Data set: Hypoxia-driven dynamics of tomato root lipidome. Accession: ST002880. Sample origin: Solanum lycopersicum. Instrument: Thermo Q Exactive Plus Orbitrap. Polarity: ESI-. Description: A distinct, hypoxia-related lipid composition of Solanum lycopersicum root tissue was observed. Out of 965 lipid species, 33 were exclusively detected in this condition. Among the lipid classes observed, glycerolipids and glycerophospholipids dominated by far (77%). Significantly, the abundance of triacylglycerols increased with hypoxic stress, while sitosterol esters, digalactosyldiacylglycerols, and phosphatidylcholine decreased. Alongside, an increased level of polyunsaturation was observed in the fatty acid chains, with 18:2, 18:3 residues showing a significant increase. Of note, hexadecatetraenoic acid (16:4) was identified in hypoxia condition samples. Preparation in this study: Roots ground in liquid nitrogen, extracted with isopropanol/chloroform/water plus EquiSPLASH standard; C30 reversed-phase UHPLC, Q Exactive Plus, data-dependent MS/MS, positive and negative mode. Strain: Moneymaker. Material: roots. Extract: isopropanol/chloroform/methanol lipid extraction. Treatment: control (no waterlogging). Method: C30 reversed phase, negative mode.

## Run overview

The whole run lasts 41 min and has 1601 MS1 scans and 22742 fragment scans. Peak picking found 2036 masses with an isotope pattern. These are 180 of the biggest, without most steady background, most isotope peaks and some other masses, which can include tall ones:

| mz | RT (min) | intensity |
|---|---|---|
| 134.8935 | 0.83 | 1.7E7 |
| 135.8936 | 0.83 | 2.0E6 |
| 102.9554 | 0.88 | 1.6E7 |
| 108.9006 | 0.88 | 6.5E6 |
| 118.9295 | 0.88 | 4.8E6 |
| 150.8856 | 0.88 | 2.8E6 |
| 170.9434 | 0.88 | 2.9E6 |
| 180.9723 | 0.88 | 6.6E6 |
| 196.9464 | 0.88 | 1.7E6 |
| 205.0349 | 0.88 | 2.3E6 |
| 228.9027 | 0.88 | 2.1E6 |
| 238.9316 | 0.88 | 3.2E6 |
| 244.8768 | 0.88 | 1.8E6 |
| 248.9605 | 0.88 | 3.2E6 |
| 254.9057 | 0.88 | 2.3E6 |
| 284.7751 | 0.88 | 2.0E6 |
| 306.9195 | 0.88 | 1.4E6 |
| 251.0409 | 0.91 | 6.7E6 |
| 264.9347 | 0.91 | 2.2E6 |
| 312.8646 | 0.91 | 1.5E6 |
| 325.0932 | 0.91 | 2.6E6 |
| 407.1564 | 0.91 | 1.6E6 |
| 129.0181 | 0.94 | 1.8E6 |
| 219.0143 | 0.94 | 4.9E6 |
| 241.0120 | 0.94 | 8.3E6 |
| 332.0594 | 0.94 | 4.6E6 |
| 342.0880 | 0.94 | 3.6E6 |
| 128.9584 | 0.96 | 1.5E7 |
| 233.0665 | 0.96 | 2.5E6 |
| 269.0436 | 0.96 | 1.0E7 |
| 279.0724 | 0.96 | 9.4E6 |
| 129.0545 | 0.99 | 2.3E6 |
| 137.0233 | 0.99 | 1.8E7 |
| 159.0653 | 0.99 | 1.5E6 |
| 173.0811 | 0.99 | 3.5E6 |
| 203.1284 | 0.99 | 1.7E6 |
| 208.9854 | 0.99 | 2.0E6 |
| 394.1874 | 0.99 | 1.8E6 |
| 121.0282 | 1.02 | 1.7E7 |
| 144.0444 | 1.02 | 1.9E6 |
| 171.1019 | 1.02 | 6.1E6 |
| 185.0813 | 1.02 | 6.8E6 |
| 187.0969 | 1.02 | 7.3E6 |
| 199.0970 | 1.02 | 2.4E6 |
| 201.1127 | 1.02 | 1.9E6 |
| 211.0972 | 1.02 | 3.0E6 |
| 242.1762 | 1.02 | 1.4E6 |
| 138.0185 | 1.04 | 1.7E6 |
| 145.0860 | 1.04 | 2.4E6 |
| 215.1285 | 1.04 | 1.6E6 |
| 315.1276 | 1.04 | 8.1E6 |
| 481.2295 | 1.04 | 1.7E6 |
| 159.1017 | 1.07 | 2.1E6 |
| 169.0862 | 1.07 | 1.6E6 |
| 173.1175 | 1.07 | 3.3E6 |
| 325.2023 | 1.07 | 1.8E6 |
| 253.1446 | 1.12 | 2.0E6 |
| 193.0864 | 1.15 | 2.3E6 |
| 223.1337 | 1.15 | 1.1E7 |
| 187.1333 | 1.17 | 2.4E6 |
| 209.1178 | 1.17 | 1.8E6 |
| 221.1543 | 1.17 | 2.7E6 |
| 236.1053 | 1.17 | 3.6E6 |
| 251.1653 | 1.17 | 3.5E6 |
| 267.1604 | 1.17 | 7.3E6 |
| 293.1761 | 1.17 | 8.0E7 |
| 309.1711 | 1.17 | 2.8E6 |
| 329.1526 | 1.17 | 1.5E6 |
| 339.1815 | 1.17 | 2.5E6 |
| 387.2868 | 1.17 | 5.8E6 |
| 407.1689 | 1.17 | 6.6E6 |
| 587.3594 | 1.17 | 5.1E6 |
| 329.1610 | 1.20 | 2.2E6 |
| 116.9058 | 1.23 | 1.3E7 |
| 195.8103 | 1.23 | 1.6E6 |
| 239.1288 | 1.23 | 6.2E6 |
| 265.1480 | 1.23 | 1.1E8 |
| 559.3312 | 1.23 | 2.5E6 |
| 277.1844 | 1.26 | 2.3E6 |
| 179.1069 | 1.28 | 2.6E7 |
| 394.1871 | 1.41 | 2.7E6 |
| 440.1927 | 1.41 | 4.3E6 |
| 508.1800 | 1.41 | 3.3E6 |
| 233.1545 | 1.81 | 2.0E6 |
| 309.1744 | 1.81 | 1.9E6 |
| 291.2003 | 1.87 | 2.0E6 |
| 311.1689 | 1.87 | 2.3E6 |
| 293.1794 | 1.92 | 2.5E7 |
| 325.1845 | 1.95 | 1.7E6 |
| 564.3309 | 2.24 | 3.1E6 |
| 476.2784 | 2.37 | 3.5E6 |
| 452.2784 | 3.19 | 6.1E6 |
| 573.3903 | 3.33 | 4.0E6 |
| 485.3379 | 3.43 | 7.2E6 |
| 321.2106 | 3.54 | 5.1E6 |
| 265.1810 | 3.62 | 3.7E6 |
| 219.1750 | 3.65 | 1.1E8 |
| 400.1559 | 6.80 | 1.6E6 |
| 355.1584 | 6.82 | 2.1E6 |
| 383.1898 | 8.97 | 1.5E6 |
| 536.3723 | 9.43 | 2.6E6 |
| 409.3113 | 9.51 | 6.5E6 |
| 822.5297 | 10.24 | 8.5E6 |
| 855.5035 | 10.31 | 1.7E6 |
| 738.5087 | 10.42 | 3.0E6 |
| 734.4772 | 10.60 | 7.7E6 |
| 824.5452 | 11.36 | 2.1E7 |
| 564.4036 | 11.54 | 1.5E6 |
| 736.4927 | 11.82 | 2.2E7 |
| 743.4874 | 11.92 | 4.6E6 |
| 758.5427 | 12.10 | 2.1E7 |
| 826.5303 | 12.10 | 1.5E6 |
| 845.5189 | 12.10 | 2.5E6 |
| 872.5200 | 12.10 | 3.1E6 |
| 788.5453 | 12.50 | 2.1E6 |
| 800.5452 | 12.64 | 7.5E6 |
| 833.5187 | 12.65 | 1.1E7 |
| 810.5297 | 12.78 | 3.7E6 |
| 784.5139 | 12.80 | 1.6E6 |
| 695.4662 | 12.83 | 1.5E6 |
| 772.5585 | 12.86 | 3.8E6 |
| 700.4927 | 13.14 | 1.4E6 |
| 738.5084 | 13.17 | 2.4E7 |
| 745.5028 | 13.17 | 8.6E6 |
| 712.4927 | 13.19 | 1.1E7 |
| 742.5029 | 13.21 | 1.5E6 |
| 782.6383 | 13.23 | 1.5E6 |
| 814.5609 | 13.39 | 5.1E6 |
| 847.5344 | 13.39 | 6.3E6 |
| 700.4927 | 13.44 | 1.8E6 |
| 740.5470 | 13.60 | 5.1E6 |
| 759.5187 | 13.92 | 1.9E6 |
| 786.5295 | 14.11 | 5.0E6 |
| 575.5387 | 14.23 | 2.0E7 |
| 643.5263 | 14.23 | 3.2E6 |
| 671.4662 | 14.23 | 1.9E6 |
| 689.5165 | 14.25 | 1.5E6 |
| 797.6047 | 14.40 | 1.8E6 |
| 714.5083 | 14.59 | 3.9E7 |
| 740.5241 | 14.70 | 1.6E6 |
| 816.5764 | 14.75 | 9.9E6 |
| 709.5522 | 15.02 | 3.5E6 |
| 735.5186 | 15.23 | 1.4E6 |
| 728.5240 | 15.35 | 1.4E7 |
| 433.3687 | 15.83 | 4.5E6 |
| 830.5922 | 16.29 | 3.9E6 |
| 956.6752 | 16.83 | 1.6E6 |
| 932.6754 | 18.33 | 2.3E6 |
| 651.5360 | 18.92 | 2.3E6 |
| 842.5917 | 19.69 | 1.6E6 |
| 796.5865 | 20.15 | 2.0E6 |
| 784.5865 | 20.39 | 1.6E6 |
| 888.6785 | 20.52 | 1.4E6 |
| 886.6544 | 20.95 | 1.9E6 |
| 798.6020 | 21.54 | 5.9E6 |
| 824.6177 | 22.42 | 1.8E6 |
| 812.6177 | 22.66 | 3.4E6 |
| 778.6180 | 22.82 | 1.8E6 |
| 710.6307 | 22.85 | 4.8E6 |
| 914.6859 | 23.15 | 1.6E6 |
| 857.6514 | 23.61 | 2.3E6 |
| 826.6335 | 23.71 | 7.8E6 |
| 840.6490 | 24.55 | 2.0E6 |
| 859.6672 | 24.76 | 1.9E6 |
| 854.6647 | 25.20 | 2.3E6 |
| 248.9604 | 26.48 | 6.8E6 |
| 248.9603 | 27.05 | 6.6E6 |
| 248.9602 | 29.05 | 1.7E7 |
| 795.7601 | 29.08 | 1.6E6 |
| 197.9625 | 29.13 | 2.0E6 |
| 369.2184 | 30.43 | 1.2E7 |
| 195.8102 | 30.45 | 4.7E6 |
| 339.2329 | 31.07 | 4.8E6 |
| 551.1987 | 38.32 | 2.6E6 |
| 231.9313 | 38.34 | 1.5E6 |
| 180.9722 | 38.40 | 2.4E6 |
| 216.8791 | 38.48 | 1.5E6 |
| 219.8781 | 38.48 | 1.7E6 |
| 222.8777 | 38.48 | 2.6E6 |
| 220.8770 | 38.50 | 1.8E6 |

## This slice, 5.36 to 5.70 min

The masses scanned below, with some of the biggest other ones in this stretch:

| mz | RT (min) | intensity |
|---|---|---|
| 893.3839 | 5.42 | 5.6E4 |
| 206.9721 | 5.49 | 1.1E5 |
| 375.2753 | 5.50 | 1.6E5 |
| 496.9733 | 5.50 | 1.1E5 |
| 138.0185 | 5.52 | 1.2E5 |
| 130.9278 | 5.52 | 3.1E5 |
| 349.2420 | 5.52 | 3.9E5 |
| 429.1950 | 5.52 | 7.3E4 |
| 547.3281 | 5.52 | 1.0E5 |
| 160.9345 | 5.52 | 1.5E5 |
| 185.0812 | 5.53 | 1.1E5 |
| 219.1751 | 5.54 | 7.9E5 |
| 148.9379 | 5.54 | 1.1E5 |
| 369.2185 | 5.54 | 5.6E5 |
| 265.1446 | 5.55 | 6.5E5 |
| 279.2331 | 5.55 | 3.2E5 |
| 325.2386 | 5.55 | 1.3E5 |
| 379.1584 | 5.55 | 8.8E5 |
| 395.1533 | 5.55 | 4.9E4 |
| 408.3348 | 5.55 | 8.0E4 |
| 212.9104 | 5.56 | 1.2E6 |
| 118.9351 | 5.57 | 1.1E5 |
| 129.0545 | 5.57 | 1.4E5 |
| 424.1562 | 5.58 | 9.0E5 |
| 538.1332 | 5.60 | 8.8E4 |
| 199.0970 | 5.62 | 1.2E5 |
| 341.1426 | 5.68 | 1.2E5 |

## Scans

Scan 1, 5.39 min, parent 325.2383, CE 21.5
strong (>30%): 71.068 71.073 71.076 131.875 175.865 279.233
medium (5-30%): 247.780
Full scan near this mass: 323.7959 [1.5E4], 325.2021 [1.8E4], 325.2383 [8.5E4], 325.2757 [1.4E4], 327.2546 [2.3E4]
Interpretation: Best ion formula, uncertain: C19H33O4-.

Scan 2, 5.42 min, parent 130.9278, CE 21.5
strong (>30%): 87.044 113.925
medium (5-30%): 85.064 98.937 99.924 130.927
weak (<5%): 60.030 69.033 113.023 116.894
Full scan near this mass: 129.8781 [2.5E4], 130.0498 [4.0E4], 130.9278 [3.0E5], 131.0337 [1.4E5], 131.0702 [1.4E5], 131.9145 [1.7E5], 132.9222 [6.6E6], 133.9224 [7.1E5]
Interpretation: Reads as inorganic or metal-containing ion. (p = 0.80)

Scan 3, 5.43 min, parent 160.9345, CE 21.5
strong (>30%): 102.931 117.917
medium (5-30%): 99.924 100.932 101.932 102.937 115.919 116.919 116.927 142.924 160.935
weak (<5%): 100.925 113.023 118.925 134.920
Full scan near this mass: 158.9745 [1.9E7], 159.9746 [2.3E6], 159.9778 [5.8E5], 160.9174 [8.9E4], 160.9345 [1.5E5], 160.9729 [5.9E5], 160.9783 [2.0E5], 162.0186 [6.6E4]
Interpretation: Reads as inorganic or metal-containing ion. (p = 0.80) The spectrum may be mixed.

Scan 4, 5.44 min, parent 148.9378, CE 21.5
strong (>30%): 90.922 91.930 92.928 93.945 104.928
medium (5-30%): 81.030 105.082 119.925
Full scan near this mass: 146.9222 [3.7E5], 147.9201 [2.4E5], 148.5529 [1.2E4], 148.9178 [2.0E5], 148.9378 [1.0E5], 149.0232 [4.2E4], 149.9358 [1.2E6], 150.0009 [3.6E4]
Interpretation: Reads as inorganic or metal-containing ion. (p = 0.80) The spectrum may be mixed.

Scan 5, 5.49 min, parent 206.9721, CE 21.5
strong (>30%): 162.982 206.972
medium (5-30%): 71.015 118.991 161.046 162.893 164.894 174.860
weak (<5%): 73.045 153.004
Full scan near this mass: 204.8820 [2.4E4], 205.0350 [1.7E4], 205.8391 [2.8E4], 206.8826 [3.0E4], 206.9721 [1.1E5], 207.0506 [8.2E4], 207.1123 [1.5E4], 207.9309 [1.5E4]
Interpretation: Reads as inorganic or metal-containing ion. (p = 0.80) The spectrum may be mixed.

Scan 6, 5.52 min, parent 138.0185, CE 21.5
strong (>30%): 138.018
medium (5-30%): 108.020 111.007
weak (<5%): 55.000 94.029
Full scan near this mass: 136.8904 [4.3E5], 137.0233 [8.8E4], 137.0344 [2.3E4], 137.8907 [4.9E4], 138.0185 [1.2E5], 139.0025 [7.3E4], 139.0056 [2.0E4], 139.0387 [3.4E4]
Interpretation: Reads as inorganic or metal-containing ion. A better scan would help confirm this. (p = 0.78)

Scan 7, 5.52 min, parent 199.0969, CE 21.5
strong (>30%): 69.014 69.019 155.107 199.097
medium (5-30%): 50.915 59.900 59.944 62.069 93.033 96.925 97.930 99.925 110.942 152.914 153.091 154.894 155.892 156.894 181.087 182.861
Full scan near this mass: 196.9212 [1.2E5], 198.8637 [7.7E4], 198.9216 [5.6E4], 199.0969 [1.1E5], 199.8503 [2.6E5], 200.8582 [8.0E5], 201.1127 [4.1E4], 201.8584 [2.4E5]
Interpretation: Losses from the precursor: CO2 to 155.107. The spectrum may be mixed.

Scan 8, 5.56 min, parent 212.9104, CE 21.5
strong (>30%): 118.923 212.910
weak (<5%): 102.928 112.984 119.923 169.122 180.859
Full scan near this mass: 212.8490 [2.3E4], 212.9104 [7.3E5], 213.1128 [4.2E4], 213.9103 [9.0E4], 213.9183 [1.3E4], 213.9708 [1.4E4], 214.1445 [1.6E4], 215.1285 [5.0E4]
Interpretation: Reads as inorganic or metal-containing ion. (p = 0.80)

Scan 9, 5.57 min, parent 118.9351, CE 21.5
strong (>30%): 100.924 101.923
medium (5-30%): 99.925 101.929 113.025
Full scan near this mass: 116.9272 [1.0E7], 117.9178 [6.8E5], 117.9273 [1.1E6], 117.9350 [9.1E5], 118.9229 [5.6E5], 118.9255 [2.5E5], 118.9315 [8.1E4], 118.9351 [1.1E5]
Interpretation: Reads as inorganic or metal-containing ion. (p = 0.80) The spectrum may be mixed.

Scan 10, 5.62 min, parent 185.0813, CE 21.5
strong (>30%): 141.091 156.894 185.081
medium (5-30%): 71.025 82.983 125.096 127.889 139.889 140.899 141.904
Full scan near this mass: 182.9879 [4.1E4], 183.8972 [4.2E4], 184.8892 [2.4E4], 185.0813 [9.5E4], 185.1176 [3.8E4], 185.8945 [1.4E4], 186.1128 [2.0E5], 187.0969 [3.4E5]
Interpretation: Losses from the precursor: CO2 to 141.091.

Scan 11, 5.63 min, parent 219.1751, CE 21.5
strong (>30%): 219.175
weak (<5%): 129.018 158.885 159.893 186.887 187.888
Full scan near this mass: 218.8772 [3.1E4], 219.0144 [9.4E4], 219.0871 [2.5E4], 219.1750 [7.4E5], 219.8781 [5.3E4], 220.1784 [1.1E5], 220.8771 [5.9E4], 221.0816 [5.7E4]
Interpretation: Reads as inorganic or metal-containing ion. A better scan would help confirm this. (p = 0.78)

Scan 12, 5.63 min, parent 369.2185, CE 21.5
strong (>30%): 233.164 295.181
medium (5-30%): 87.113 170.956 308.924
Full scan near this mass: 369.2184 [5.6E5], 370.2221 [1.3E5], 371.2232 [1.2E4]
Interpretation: Best ion formula, uncertain: C22H29N2O3-. A better scan would help confirm this.

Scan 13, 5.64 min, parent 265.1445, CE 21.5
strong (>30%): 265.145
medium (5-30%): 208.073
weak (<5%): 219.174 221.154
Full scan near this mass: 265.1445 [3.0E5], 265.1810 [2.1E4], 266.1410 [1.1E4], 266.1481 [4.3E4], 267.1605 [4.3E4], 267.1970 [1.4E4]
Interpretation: Best ion formula, uncertain: C15H21O4-. A better scan would help confirm this.

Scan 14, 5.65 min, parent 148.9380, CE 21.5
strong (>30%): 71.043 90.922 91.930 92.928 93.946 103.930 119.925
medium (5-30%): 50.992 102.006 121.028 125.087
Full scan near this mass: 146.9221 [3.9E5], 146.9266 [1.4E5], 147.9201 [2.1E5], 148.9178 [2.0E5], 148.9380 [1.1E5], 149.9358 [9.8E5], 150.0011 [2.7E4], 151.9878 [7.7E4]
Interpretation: Reads as inorganic or metal-containing ion. (p = 0.80) The spectrum may be mixed.

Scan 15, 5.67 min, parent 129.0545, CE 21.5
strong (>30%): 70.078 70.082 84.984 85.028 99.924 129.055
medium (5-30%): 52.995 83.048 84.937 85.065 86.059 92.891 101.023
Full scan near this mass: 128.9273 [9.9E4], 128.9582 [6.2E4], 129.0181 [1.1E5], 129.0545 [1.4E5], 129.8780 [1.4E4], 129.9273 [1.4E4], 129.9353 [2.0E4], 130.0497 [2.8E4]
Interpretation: No annotation. The spectrum may be mixed.

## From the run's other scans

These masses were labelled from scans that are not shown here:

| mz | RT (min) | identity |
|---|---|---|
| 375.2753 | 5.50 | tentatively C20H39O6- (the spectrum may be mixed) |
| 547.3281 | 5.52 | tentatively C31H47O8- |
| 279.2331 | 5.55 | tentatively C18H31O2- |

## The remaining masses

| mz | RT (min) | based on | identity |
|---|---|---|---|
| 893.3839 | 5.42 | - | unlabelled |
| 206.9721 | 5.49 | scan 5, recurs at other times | probably an inorganic or metal-containing ion (perhaps background, or a peak's tail) |
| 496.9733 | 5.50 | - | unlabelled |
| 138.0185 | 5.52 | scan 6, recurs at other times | probably an inorganic or metal-containing ion (perhaps background, or a peak's tail) |
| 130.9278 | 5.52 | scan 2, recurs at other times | probably an inorganic or metal-containing ion (perhaps background, or a peak's tail) |
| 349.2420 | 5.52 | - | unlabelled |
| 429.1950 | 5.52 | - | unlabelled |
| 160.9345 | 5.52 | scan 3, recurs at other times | probably an inorganic or metal-containing ion (perhaps background, or a peak's tail) |
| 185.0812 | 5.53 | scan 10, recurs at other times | unlabelled (perhaps background, or a peak's tail) |
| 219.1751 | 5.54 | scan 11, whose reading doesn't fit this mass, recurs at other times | unlabelled (perhaps background, or a peak's tail) |
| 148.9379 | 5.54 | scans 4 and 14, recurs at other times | probably an inorganic or metal-containing ion (perhaps background, or a peak's tail) |
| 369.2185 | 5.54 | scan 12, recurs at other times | tentatively C22H29N2O3- (perhaps background, or a peak's tail) |
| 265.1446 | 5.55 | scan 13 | tentatively C15H21O4- |
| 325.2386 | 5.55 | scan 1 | tentatively C19H33O4- |
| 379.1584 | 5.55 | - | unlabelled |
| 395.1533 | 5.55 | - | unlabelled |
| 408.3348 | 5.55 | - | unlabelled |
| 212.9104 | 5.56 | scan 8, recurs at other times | probably an inorganic or metal-containing ion (perhaps background, or a peak's tail) |
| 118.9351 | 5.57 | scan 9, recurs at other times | probably an inorganic or metal-containing ion (perhaps background, or a peak's tail) |
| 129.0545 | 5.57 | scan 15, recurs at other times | unlabelled (perhaps background, or a peak's tail) |
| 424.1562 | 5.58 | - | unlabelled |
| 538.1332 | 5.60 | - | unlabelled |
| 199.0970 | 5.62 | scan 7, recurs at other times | unlabelled (perhaps background, or a peak's tail) |
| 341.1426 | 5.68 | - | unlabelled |